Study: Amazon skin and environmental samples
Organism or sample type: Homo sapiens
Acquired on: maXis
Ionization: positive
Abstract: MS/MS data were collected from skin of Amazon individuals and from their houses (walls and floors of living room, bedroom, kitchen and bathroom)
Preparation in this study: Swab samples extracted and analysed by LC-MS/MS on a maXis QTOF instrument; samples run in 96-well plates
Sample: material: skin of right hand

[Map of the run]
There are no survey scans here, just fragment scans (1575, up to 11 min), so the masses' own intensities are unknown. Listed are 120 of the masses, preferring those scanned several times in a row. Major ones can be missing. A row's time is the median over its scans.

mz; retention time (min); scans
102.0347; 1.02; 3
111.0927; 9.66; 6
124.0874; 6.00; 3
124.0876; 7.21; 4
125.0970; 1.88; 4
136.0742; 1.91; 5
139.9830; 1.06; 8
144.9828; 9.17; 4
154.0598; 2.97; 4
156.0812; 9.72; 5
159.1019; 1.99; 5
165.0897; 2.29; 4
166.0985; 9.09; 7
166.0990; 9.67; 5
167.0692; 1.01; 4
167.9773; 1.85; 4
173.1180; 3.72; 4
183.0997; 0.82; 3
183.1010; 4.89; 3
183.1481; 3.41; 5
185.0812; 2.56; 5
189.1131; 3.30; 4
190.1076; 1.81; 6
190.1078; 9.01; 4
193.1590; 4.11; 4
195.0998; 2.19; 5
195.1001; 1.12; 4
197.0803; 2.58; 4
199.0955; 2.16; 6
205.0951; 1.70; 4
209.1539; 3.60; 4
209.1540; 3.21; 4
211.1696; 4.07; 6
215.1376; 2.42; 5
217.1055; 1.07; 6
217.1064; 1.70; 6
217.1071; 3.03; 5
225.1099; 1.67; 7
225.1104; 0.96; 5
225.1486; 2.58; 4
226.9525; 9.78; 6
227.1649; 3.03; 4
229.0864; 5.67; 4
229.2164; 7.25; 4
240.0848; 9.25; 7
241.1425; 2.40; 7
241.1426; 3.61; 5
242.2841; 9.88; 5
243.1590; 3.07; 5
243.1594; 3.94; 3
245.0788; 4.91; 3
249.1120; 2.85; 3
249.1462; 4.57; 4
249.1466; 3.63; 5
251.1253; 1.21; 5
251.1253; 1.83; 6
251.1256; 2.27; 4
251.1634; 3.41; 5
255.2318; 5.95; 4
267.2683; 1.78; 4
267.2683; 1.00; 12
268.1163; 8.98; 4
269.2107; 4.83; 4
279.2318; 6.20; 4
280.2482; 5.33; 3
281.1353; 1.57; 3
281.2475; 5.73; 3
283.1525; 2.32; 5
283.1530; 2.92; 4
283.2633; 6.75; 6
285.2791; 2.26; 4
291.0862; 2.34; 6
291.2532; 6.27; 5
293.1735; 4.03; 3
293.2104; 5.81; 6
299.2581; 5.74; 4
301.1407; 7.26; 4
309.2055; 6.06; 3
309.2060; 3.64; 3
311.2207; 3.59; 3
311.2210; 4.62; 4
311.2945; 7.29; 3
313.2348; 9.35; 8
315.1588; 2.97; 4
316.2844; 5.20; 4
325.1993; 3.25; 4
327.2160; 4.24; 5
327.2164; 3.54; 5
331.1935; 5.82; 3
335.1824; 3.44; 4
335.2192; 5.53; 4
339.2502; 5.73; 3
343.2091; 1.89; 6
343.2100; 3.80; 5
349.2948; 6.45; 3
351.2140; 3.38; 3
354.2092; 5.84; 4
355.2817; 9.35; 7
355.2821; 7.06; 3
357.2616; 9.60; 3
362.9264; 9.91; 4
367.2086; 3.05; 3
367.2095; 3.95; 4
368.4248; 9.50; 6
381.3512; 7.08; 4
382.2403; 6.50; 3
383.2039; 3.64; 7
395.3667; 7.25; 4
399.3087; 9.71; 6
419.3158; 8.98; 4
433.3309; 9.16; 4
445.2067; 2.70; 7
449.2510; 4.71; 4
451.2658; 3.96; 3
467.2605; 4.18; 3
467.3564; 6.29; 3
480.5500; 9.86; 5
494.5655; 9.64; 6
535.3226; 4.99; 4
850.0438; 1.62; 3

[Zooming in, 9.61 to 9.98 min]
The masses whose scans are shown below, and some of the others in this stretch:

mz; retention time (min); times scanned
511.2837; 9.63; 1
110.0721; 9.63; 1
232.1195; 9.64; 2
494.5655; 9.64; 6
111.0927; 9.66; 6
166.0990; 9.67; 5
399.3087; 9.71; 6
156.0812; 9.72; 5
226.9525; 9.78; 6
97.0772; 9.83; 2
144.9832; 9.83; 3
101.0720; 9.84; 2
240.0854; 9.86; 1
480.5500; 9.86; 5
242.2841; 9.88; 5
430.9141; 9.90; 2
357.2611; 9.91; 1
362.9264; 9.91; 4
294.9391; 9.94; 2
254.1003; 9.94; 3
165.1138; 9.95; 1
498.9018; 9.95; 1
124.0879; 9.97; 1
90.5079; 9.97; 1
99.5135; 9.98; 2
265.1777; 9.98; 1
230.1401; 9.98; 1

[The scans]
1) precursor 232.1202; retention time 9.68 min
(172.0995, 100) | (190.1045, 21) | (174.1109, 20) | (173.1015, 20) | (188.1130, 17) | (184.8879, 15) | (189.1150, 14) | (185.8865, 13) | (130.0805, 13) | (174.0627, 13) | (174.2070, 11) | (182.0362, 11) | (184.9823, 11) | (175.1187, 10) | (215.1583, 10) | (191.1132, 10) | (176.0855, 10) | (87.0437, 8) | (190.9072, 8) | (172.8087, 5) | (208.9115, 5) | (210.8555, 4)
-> Mass differences fit HNCO to 189.1150, C2H4O2 to 172.0995. No confident formula. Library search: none.

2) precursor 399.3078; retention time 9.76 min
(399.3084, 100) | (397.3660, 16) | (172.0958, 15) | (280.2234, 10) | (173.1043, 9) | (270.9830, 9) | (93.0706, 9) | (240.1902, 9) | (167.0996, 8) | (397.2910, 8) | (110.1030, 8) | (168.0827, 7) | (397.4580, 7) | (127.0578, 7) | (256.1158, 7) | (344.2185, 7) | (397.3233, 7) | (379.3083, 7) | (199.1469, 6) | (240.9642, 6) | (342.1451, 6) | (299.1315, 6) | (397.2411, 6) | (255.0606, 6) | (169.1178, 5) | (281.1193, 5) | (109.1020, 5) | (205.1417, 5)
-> By mass alone: 109.1020 C8H13+, 93.0706 C7H9+. No confident formula. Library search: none.

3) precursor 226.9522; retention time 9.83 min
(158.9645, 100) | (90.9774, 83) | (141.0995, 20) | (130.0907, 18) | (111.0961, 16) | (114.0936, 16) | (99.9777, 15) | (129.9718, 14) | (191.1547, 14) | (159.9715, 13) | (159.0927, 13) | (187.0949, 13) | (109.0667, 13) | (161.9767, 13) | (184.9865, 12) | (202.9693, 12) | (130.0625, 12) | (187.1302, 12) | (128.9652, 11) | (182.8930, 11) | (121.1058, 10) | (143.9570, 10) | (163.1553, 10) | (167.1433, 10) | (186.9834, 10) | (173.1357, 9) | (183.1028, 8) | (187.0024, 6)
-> Likely salt cluster ion. A better scan would help confirm this.

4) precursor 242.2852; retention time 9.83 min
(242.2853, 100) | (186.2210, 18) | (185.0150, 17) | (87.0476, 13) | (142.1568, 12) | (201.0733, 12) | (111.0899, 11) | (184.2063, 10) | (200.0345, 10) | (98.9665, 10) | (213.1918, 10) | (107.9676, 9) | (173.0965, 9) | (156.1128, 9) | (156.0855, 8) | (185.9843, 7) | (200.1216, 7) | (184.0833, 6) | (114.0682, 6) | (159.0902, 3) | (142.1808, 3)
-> Ion formula C16H36N+; adduct and structure open.

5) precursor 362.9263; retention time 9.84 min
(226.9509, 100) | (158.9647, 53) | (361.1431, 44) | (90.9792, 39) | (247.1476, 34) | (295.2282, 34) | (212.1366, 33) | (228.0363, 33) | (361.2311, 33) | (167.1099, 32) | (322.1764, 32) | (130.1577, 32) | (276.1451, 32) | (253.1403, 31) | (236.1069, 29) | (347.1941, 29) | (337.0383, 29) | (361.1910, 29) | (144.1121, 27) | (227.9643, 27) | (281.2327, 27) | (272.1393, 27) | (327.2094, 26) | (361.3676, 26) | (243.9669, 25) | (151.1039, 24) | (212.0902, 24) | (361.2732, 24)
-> Likely salt cluster ion. A better scan would help confirm this.

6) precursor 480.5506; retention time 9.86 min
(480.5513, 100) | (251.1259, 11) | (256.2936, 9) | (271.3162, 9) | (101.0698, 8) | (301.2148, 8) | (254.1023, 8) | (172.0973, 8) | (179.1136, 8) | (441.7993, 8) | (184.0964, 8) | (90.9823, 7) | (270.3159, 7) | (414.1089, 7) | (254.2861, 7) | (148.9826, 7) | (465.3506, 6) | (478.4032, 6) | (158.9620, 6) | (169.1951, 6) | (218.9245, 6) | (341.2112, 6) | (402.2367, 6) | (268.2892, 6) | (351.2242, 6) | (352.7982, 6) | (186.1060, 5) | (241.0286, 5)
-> Ion formula probably C33H70N+.

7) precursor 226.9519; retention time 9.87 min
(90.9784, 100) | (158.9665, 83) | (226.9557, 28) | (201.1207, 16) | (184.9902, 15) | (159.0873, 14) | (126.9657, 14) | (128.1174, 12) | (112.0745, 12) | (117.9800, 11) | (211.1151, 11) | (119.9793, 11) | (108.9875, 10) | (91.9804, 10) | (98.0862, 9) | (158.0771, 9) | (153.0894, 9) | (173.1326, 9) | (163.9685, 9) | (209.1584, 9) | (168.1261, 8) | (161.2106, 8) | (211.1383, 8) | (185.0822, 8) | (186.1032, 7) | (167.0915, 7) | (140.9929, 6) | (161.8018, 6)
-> Likely salt cluster ion. A better scan would help confirm this.

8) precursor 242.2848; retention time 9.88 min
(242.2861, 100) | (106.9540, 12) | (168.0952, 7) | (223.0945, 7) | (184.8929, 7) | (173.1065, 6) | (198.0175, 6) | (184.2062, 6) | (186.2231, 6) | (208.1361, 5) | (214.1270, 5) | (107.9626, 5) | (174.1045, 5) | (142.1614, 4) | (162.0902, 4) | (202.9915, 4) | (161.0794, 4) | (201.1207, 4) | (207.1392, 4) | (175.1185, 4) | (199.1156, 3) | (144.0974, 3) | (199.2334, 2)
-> Ion formula probably C16H36N+.

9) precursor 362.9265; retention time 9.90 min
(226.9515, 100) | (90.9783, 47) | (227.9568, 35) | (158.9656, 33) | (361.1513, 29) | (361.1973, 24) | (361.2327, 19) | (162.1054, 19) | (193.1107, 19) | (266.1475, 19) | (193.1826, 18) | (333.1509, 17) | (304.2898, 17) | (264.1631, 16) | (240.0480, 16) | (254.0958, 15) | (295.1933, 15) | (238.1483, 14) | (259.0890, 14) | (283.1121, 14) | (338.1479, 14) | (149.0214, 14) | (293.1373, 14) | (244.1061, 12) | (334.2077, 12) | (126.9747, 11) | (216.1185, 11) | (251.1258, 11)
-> Likely salt cluster ion. A better scan would help confirm this.

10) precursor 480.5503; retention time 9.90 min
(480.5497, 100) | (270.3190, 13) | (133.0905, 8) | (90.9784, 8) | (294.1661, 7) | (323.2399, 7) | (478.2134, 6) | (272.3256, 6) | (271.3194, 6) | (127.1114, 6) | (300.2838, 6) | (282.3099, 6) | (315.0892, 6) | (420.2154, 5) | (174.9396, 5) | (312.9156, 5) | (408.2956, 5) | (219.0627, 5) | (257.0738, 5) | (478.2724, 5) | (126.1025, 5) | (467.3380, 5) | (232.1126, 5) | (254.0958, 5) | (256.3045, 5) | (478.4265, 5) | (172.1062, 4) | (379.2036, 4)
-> Ion formula probably C33H70N+. A better scan would help confirm this.

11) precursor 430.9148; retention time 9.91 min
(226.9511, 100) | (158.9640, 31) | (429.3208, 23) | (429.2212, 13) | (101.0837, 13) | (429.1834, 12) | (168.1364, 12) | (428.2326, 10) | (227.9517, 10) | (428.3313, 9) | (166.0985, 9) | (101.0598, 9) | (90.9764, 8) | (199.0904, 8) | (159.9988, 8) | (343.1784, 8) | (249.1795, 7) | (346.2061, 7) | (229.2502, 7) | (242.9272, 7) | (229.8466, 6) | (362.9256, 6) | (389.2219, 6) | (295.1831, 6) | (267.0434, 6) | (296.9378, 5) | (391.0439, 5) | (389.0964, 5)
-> Likely salt cluster ion. A better scan would help confirm this.

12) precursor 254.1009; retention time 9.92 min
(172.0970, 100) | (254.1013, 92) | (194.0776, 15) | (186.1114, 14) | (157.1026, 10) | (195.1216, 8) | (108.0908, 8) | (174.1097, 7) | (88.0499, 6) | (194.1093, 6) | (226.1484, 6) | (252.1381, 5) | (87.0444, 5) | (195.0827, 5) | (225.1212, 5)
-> C10H17NNaO5+; most likely C10H17NO5 as [M+Na]+. No structure assigned. A better scan would help confirm this.
Peak formulas, by exact mass: 254.1013: precursor | 194.0776: C8H13NNaO3+ loss of C2H4O2 | 186.1114: C9H16NO3+ loss of CHNaO2 | 172.0970: C8H14NO3+ loss of C2H3NaO2 | 87.0444: C4H7O2+
Chance of each structure for C10H17NO5 [M+Na]+: 0.33 2-[acetyl(2-acetyloxyethyl)amino]ethyl acetate, CC(=O)OCCN(CCOC(C)=O)C(C)=O | 0.03 1-(2-acetyloxypropanoylamino)propan-2-yl acetate, CC(=O)OC(C)CNC(=O)C(C)OC(C)=O | 0.64 other

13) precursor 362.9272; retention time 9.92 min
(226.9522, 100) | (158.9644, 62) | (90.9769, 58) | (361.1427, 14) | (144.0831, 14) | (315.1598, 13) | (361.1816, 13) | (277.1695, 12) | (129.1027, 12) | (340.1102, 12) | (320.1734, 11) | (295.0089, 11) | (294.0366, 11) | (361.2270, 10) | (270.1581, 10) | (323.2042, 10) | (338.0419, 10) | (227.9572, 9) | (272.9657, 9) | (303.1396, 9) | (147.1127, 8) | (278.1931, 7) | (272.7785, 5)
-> Likely salt cluster ion.

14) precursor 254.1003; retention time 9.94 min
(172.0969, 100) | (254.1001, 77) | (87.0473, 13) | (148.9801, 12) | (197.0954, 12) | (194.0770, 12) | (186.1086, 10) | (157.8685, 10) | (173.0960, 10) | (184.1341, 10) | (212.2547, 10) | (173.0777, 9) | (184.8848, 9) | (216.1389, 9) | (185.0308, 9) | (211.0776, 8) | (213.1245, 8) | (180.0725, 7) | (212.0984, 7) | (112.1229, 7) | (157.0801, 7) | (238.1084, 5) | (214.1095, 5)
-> C10H17NNaO5+; most likely C10H17NO5 as [M+Na]+. No structure assigned. A better scan would help confirm this.
Peak formulas, by exact mass: 254.1001: precursor | 173.0777: C6H14NaO4+ loss of C4H3NO | 172.0969: C8H14NO3+ loss of C2H3NaO2
Chance of each structure for C10H17NO5 [M+Na]+: 0.33 2-[acetyl(2-acetyloxyethyl)amino]ethyl acetate, CC(=O)OCCN(CCOC(C)=O)C(C)=O | 0.03 1-(2-acetyloxypropanoylamino)propan-2-yl acetate, CC(=O)OC(C)CNC(=O)C(C)OC(C)=O | 0.64 other

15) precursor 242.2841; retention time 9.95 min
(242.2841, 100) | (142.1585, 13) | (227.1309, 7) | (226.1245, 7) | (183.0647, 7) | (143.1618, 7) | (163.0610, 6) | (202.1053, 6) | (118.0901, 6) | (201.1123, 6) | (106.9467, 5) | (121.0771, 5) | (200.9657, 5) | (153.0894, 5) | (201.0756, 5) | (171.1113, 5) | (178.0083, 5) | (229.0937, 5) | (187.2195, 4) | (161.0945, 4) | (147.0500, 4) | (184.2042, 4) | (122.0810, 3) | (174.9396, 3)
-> Ion formula C16H36N+; adduct and structure open.

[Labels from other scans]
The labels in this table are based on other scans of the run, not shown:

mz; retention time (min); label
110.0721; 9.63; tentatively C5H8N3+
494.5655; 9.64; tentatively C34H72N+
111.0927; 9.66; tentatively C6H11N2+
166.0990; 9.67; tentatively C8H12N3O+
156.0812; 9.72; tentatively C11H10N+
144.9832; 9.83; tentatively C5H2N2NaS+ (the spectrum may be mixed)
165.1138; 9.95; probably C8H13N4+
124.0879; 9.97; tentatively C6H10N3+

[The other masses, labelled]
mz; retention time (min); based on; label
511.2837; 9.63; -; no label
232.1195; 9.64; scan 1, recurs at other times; no label (perhaps background, or a peak's tail)
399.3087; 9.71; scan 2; no label
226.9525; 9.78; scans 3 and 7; probably a salt cluster ion
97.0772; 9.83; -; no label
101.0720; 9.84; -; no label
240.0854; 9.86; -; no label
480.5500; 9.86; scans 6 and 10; tentatively C33H70N+
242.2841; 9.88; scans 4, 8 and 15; probably C16H36N+
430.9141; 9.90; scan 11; probably a salt cluster ion
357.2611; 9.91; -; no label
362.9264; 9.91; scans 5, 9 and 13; probably a salt cluster ion
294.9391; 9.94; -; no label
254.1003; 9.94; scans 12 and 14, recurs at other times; probably C10H17NO5 [M+Na]+ (perhaps background, or a peak's tail)
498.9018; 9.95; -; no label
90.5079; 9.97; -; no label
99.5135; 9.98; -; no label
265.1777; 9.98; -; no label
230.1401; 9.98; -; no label